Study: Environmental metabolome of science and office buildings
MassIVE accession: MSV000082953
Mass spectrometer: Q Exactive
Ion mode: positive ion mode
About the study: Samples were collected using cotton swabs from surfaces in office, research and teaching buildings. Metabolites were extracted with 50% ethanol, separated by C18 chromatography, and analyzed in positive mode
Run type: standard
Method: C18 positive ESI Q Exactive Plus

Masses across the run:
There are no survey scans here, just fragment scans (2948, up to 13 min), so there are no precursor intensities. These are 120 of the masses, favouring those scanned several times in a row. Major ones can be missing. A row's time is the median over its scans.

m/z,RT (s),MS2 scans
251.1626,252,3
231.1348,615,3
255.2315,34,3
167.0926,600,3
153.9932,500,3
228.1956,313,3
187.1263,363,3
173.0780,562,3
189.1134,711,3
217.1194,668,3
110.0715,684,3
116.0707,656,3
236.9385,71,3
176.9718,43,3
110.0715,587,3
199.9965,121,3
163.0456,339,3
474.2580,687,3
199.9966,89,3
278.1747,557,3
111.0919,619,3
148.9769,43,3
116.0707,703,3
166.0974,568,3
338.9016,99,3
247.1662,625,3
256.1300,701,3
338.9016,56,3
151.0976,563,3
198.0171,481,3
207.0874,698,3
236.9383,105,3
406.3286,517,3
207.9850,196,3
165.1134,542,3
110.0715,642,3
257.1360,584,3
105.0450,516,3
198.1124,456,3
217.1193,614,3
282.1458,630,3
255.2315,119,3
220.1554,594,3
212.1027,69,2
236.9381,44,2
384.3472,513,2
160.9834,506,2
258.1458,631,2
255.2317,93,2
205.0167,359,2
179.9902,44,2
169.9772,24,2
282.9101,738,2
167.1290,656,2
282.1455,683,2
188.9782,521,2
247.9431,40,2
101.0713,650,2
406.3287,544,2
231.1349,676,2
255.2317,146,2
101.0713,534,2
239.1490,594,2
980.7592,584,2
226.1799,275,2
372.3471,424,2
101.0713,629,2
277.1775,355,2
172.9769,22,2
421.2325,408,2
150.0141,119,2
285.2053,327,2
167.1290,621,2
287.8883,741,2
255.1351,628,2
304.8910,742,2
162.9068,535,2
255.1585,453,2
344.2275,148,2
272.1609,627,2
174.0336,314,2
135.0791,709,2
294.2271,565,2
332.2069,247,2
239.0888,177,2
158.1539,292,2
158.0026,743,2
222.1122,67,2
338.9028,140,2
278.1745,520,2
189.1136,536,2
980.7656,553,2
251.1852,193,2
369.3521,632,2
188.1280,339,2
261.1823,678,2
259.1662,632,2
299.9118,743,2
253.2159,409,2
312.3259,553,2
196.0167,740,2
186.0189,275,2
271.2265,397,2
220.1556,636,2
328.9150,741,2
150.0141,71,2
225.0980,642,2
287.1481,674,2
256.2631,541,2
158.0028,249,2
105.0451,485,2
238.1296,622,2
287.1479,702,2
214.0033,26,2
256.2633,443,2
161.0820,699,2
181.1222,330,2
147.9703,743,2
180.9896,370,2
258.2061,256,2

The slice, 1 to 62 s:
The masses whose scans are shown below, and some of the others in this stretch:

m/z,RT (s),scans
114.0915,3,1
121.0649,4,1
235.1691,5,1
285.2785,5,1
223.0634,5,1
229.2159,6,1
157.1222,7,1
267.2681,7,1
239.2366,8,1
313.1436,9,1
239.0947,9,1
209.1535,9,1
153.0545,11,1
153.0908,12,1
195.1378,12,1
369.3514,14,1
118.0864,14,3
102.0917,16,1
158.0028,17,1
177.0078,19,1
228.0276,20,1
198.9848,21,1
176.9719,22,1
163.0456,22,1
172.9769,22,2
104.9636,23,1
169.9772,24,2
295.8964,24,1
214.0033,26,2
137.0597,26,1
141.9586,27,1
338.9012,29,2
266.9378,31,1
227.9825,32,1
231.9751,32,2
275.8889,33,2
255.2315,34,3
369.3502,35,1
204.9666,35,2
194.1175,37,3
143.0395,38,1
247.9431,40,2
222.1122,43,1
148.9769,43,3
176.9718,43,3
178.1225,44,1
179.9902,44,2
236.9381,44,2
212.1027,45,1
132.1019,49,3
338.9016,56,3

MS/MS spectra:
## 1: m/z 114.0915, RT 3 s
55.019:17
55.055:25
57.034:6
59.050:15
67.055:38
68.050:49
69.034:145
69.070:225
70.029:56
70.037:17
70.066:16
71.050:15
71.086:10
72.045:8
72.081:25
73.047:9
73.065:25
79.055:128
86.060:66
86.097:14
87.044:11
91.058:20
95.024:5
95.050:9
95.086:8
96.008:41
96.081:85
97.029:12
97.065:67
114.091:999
Ion formula C6H12NO+; adduct and structure open.
Peaks:
  114.091 precursor
  97.065 C6H9O+ (loss of NH3)
  96.081 C6H10N+ (loss of H2O)
  86.097 C5H12N+ (loss of CO)
  86.060 C4H8NO+ (loss of C2H4)
  79.055 C6H7+ (loss of H2O + NH3)
  73.065 C4H9O+ (loss of C2H3N)
  72.081 C4H10N+ (loss of C2H2O)
  71.086 C5H11+ (loss of HNCO)
  71.050 C4H7O+ (loss of C2H5N)
  70.066 C4H8N+ (loss of C2H4O)
  70.029 C3H4NO+ (loss of C3H8)
  69.070 C5H9+ (loss of CH3NO)
  69.034 C4H5O+ (loss of C2H7N)
  68.050 C4H6N+ (loss of C2H6O)
  67.055 C5H7+ (loss of CH5NO)
  59.050 C3H7O+ (loss of C3H5N)
  55.055 C4H7+ (loss of C2H5NO)
  55.019 C3H3O+ (loss of C3H9N)

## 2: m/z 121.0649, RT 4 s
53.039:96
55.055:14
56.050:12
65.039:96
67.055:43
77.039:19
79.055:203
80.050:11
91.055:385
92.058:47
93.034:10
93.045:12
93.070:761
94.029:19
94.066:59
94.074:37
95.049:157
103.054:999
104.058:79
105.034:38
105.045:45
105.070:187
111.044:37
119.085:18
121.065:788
Ion formula C8H9O+; adduct and structure open.
Peaks:
  121.065 precursor
  103.054 C8H7+ (loss of H2O)
  95.049 C6H7O+ (loss of C2H2)
  93.070 C7H9+ (loss of CO)
  91.055 C7H7+ (loss of CH2O)
  79.055 C6H7+ (loss of C2H2O)
  67.055 C5H7+ (loss of C3H2O)
  65.039 C5H5+ (loss of C3H4O)
  53.039 C4H5+ (loss of C4H4O)

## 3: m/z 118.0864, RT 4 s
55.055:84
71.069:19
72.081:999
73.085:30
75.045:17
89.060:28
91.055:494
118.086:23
Ion formula C5H12NO2+; adduct and structure open.
Peaks:
  118.086 precursor
  72.081 C4H10N+ (loss of CH2O2)
  55.055 C4H7+ (loss of CH5NO2)

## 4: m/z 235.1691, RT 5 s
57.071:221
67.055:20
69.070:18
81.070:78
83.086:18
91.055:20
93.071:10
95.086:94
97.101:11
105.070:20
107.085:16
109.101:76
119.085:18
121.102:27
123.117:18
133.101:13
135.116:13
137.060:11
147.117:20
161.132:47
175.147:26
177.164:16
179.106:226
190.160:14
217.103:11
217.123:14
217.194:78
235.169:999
C15H23O2+; most likely C15H22O2 as [M+H]+. No structure assigned.
Ranked candidates for C15H22O2 [M+H]+:
  3,5-Ditert-butyl-4-hydroxybenzaldehyde, CC(C)(C)c1cc(C=O)cc(C(C)(C)C)c1O, p=0.11
  3,5-Di-tert-butylsalicylaldehyde, CC(C)(C)c1cc(C=O)c(O)c(C(C)(C)C)c1, p=0.11
  3,5-Di-tert-butylbenzoic acid, CC(C)(C)c1cc(C(=O)O)cc(C(C)(C)C)c1, p=0.04
  not listed, p=0.74
Peaks:
  235.169 precursor
  179.106 C11H15O2+ (loss of C4H8)
  177.164 C13H21+ (loss of C2H2O2)
  175.147 C13H19+ (loss of C2H4O2)
  161.132 C12H17+ (loss of C3H6O2)
  147.117 C11H15+ (loss of C4H8O2)
  137.060 C8H9O2+ (loss of C7H14)
  135.116 C10H15+
  133.101 C10H13+
  123.117 C9H15+
  121.102 C9H13+
  119.085 C9H11+
  109.101 C8H13+
  107.085 C8H11+
  105.070 C8H9+
  97.101 C7H13+
  95.086 C7H11+
  93.071 C7H9+
  91.055 C7H7+
  83.086 C6H11+
  81.070 C6H9+
  69.070 C5H9+
  67.055 C5H7+
  57.071 C4H9+

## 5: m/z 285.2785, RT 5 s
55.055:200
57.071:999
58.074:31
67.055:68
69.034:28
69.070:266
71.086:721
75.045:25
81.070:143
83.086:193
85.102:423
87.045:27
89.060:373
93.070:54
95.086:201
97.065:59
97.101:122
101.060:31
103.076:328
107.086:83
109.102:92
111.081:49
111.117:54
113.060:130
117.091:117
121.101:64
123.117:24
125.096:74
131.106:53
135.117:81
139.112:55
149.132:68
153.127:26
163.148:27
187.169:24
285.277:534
[M+H]+ of C18H36O2. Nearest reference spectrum Methyl heptadecanoate, CCCCCCCCCCCCCCCCC(=O)OC; the fit is partial, so an isomer is as likely. Branching and double-bond position are not determined by this spectrum.
Peaks:
  285.277 precursor
  103.076 C5H11O2+
  95.086 C7H11+
  83.086 C6H11+
  81.070 C6H9+
  71.086 C5H11+
  69.070 C5H9+
  67.055 C5H7+
  57.071 C4H9+

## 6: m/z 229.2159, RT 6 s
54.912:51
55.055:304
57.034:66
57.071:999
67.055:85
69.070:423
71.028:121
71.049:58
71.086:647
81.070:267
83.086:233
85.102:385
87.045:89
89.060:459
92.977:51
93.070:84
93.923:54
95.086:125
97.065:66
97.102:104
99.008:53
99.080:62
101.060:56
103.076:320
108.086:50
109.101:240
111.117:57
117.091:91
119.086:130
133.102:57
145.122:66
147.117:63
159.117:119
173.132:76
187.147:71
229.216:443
C14H28O2, [M+H]+: Myristic acid or an isomer (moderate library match). CCCCCCCCCCCCCC(=O)O Lipid shorthand: FA 14:0. Ambiguous: FA 14:0 fits too.
Peaks:
  229.216 precursor
  103.076 C5H11O2+
  97.102 C7H13+
  95.086 C7H11+
  85.102 C6H13+
  83.086 C6H11+
  81.070 C6H9+
  71.086 C5H11+
  71.049 C4H7O+
  69.070 C5H9+
  57.071 C4H9+
  55.055 C4H7+

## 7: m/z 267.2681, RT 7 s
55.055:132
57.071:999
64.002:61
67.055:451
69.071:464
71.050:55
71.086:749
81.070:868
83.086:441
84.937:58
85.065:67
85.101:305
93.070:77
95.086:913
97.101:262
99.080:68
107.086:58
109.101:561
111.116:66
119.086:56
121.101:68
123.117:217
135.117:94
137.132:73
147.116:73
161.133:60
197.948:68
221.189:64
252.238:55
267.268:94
Comes out with scan 5, and the two masses fit one molecule, C18H36O2, as [M+H]+ there and [M+H-H2O]+ here. The ion is then C18H35O+.
Ranked candidates for C18H34O [M+H]+:
  octadec-1-yn-3-ol, C#CC(O)CCCCCCCCCCCCCCC, p=0.05
  octadec-1-en-5-one, C=CCCC(=O)CCCCCCCCCCCCC, p=0.05
  octadec-17-en-6-one, C=CCCCCCCCCCCC(=O)CCCCC, p=0.04
  not listed, p=0.86
Peaks:
  267.268 precursor
  137.132 C10H17+
  135.117 C10H15+
  123.117 C9H15+
  121.101 C9H13+
  111.116 C8H15+
  109.101 C8H13+
  107.086 C8H11+
  99.080 C6H11O+
  97.101 C7H13+
  95.086 C7H11+
  93.070 C7H9+
  85.101 C6H13+
  85.065 C5H9O+
  83.086 C6H11+
  81.070 C6H9+
  71.086 C5H11+
  71.050 C4H7O+
  69.071 C5H9+
  67.055 C5H7+
  57.071 C4H9+
  55.055 C4H7+

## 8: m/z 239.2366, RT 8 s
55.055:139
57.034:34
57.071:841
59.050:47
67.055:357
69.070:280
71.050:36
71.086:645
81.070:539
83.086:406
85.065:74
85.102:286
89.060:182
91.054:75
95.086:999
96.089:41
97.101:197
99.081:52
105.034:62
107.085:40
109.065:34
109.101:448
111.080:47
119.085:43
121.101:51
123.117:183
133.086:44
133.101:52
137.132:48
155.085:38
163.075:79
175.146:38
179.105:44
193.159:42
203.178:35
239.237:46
Ion formula C16H31O+; adduct and structure open. Likely class: Fatty Acyls.
Peaks:
  239.237 precursor
  137.132 C10H17+
  123.117 C9H15+
  121.101 C9H13+
  111.080 C7H11O+
  109.101 C8H13+
  107.085 C8H11+
  99.081 C6H11O+
  97.101 C7H13+
  95.086 C7H11+
  85.102 C6H13+
  85.065 C5H9O+
  83.086 C6H11+
  81.070 C6H9+
  71.086 C5H11+
  69.070 C5H9+
  67.055 C5H7+
  59.050 C3H7O+
  57.071 C4H9+
  55.055 C4H7+

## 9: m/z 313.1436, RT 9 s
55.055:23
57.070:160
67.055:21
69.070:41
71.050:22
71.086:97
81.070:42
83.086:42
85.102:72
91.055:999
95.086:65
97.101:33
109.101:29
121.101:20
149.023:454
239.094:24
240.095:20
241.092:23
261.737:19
Ion formula C19H21O4+; adduct and structure open.
Peaks:
  149.023 C8H5O3+
  95.086 C7H11+
  91.055 C7H7+
  85.102 C6H13+
  83.086 C6H11+
  81.070 C6H9+
  71.086 C5H11+
  69.070 C5H9+
  57.070 C4H9+

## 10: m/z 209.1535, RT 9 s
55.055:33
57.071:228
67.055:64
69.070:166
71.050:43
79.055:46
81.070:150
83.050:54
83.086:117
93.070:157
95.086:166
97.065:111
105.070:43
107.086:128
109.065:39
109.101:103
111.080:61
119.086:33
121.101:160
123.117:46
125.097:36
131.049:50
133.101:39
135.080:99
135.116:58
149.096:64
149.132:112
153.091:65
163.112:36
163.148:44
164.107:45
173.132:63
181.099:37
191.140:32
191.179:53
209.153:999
Ion formula C13H21O2+; adduct and structure open.
Peaks:
  209.153 precursor
  173.132 C13H17+ (loss of 2 H2O)
  163.148 C12H19+ (loss of CH2O2)
  163.112 C11H15O+ (loss of C2H6O)
  153.091 C9H13O2+ (loss of C4H8)
  149.132 C11H17+ (loss of C2H4O2)
  149.096 C10H13O+ (loss of C3H8O)
  135.116 C10H15+ (loss of C3H6O2)
  135.080 C9H11O+ (loss of C4H10O)
  133.101 C10H13+ (loss of C3H8O2)
  125.097 C8H13O+ (loss of C5H8O)
  123.117 C9H15+ (loss of C4H6O2)
  121.101 C9H13+ (loss of C4H8O2)
  119.086 C9H11+ (loss of C4H10O2)
  111.080 C7H11O+ (loss of C6H10O)
  109.101 C8H13+
  109.065 C7H9O+
  107.086 C8H11+
  105.070 C8H9+
  97.065 C6H9O+
  95.086 C7H11+
  93.070 C7H9+
  83.086 C6H11+
  83.050 C5H7O+
  81.070 C6H9+
  79.055 C6H7+
  71.050 C4H7O+
  69.070 C5H9+
  67.055 C5H7+
  57.071 C4H9+
  55.055 C4H7+

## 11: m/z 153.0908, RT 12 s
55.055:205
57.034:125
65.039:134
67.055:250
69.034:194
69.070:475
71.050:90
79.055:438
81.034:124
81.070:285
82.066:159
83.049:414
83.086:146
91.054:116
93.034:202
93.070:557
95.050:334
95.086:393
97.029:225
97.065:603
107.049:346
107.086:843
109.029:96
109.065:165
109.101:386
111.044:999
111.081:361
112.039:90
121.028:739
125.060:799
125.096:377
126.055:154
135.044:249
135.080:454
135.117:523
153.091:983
Ion formula C9H13O2+; adduct and structure open.
Peaks:
  153.091 precursor
  135.080 C9H11O+ (loss of H2O)
  125.096 C8H13O+ (loss of CO)
  125.060 C7H9O2+ (loss of C2H4)
  111.081 C7H11O+ (loss of C2H2O)
  111.044 C6H7O2+ (loss of C3H6)
  109.101 C8H13+ (loss of CO2)
  109.065 C7H9O+ (loss of C2H4O)
  109.029 C6H5O2+ (loss of C3H8)
  107.086 C8H11+ (loss of CH2O2)
  107.049 C7H7O+ (loss of C2H6O)
  97.065 C6H9O+ (loss of C3H4O)
  97.029 C5H5O2+ (loss of C4H8)
  95.086 C7H11+ (loss of C2H2O2)
  95.050 C6H7O+ (loss of C3H6O)
  93.070 C7H9+ (loss of C2H4O2)
  93.034 C6H5O+ (loss of C3H8O)
  91.054 C7H7+ (loss of C2H6O2)
  83.086 C6H11+ (loss of C3H2O2)
  83.049 C5H7O+ (loss of C4H6O)
  81.070 C6H9+ (loss of C3H4O2)
  81.034 C5H5O+ (loss of C4H8O)
  79.055 C6H7+ (loss of C3H6O2)
  71.050 C4H7O+ (loss of C5H6O)
  69.070 C5H9+ (loss of C4H4O2)
  69.034 C4H5O+ (loss of C5H8O)
  67.055 C5H7+ (loss of C4H6O2)
  65.039 C5H5+ (loss of C4H8O2)
  57.034 C3H5O+ (loss of C6H8O)
  55.055 C4H7+ (loss of C5H6O2)

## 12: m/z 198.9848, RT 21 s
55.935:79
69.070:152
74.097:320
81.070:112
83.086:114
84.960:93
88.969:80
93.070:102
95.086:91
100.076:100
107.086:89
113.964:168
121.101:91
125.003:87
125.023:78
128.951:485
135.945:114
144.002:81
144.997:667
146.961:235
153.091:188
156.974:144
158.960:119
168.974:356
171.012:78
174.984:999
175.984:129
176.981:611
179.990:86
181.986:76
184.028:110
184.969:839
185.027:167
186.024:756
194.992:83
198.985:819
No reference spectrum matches. Formula: undetermined. Losses from the precursor: CH2O to 168.974, C2H2O to 156.974.

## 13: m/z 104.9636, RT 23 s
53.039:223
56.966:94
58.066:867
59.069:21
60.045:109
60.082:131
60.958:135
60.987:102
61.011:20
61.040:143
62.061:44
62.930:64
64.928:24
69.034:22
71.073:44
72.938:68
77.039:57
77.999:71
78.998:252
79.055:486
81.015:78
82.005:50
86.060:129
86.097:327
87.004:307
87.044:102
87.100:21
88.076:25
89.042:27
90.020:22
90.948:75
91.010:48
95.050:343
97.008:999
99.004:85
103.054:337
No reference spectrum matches. Formula: undetermined.

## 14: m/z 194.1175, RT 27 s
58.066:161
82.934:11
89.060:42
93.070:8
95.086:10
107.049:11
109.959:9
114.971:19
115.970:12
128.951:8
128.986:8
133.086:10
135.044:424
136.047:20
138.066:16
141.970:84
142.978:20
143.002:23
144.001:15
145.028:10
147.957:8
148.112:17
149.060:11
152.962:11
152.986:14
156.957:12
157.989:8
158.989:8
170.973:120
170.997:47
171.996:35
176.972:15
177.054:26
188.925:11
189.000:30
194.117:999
Ion formula C11H16NO2+; adduct and structure open.
Ranked candidates:
  4-[2-(methylamino)propyl]benzoic acid, CNC(C)Cc1ccc(C(=O)O)cc1 as [M+H]+, p=0.06
  3,4-Methylenedioxy-N-methylamphetamine (MDMA), CNC(C)Cc1ccc2c(c1)OCO2 as [M+H]+, p=0.06
  (4-carboxyphenyl)methyl-trimethylazanium, C[N+](C)(C)Cc1ccc(C(=O)O)cc1 as [M]+, p=0.05
  not listed, p=0.83
Peaks:
  194.117 precursor
  135.044 C8H7O2+ (loss of C3H9N)
  58.066 C3H8N+

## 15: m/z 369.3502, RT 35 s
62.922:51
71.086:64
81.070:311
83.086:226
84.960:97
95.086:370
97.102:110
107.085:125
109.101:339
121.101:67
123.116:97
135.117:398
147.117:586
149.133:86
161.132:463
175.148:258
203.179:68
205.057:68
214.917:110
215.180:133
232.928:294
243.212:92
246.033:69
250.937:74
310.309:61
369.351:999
Ion formula C27H45+; adduct and structure open. Likely class: Steroids and steroid derivatives.
Peaks:
  369.351 precursor
  243.212 C18H27+
  215.180 C16H23+
  175.148 C13H19+
  161.132 C12H17+
  149.133 C11H17+
  147.117 C11H15+
  135.117 C10H15+
  123.116 C9H15+
  121.101 C9H13+
  109.101 C8H13+
  107.085 C8H11+
  97.102 C7H13+
  95.086 C7H11+
  83.086 C6H11+
  81.070 C6H9+
  71.086 C5H11+

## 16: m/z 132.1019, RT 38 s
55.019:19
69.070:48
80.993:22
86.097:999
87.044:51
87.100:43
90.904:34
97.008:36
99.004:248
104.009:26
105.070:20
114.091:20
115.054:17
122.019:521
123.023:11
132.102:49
C6H14NO2+; most likely C6H13NO2 as [M+H]+. No structure assigned.
Ranked candidates for C6H13NO2 [M+H]+:
  Leucine, CC(C)CC(N)C(=O)O, p=0.30
  Isoleucine, CCC(C)C(N)C(=O)O, p=0.13
  Norleucine, CCCCC(N)C(=O)O, p=0.03
  not listed, p=0.54
Peaks:
  132.102 precursor
  87.044 C4H7O2+ (loss of C2H7N)
  86.097 C5H12N+ (loss of CH2O2)
  69.070 C5H9+ (loss of CH5NO2)

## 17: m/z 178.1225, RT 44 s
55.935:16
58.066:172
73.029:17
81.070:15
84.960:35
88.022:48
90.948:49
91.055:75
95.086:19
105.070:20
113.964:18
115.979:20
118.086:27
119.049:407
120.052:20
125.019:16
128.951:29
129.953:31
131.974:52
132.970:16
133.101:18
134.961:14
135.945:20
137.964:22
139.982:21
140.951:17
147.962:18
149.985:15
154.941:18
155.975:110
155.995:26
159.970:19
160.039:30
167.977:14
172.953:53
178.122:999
Ion formula C11H16NO+; adduct and structure open.
Ranked candidates for C11H16NO [M]+:
  (2-formylphenyl)methyl-trimethylazanium, C[N+](C)(C)Cc1ccccc1C=O, p=0.27
  trimethyl(phenacyl)azanium, C[N+](C)(C)CC(=O)c1ccccc1, p=0.17
  (3-formylphenyl)methyl-trimethylazanium, C[N+](C)(C)Cc1cccc(C=O)c1, p=0.11
  (4-formylphenyl)methyl-trimethylazanium, C[N+](C)(C)Cc1ccc(C=O)cc1, p=0.07
  not listed, p=0.38
Peaks:
  178.122 precursor
  133.101 C10H13+ (loss of CH3NO)
  119.049 C8H7O+ (loss of C3H9N)
  105.070 C8H9+ (loss of C3H7NO)
  95.086 C7H11+ (loss of C4H5NO)
  91.055 C7H7+ (loss of C4H9NO)
  58.066 C3H8N+

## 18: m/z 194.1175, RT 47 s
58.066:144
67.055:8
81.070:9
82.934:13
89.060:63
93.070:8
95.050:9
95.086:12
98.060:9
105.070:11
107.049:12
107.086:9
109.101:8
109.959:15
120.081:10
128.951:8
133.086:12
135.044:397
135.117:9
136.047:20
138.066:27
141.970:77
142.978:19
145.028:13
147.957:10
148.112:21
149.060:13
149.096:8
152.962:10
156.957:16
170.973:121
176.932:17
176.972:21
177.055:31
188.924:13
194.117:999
Ion formula C11H16NO2+; adduct and structure open.
Ranked candidates:
  4-[2-(methylamino)propyl]benzoic acid, CNC(C)Cc1ccc(C(=O)O)cc1 as [M+H]+, p=0.06
  3,4-Methylenedioxy-N-methylamphetamine (MDMA), CNC(C)Cc1ccc2c(c1)OCO2 as [M+H]+, p=0.06
  (4-carboxyphenyl)methyl-trimethylazanium, C[N+](C)(C)Cc1ccc(C(=O)O)cc1 as [M]+, p=0.05
  not listed, p=0.83
Peaks:
  194.117 precursor
  148.112 C10H14N+ (loss of CH2O2)
  135.044 C8H7O2+ (loss of C3H9N)
  58.066 C3H8N+

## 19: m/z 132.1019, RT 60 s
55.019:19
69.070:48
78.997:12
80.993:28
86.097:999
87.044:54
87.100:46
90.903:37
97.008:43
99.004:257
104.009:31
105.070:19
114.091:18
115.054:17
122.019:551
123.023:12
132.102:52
C6H14NO2+; most likely C6H13NO2 as [M+H]+. No structure assigned. Likely class: Carboxylic acids and derivatives.
Ranked candidates for C6H13NO2 [M+H]+:
  Leucine, CC(C)CC(N)C(=O)O, p=0.30
  Isoleucine, CCC(C)C(N)C(=O)O, p=0.13
  Norleucine, CCCCC(N)C(=O)O, p=0.03
  not listed, p=0.54
Peaks:
  132.102 precursor
  87.044 C4H7O2+ (loss of C2H7N)
  86.097 C5H12N+ (loss of CH2O2)
  69.070 C5H9+ (loss of CH5NO2)

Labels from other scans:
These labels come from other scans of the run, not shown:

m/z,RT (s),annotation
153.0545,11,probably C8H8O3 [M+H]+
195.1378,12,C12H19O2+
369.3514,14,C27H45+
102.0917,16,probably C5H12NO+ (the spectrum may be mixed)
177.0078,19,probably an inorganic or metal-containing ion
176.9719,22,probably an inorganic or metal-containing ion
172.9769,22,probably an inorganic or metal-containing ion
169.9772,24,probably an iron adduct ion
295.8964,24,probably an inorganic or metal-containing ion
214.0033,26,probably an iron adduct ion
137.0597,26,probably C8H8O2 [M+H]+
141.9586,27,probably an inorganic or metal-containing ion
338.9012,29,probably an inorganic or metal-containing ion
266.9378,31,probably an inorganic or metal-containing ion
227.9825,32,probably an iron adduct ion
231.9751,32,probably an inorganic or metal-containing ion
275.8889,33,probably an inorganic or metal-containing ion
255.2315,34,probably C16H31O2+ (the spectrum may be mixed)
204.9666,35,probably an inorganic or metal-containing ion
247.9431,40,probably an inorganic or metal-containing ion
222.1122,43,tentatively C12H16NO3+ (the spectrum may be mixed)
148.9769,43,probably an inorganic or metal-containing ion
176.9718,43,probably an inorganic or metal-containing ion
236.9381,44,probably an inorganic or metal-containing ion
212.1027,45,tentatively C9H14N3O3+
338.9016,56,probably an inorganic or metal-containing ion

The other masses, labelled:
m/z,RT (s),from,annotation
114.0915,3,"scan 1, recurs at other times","C6H12NO+ (perhaps background, or a peak's tail)"
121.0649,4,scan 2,C8H9O+
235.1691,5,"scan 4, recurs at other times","probably C15H22O2 [M+H]+ (perhaps background, or a peak's tail)"
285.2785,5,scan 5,"tentatively Methyl heptadecanoate or an isomer, C18H36O2 [M+H]+, often an added standard"
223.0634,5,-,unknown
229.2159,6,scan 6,"tentatively Myristic acid or an isomer, C14H28O2 [M+H]+"
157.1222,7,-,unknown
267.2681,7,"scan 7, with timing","probably [M+H-H2O]+ of the molecule that gives 285.2785 (tentatively Methyl heptadecanoate or an isomer), often an added standard"
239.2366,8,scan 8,C16H31O+
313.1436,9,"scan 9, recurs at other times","C19H21O4+ (perhaps background, or a peak's tail)"
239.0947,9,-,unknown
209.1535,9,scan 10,C13H21O2+
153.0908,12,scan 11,C9H13O2+
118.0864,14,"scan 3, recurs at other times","C5H12NO2+ (perhaps background, or a peak's tail)"
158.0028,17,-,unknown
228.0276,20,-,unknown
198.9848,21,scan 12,unknown
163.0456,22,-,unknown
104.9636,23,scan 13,unknown
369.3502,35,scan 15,C27H45+
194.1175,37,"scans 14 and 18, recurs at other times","C11H16NO2+ (perhaps background, or a peak's tail)"
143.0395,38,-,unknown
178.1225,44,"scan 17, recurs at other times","C11H16NO+ (perhaps background, or a peak's tail)"
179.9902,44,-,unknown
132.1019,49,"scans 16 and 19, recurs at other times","probably C6H13NO2 [M+H]+ (perhaps background, or a peak's tail)"

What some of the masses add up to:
- At 5 s, 2 masses probably come from one molecule, tentatively Methyl heptadecanoate or an isomer (C18H36O2), often an added standard: 285.2785 [M+H]+ and 267.2681 [M+H-H2O]+.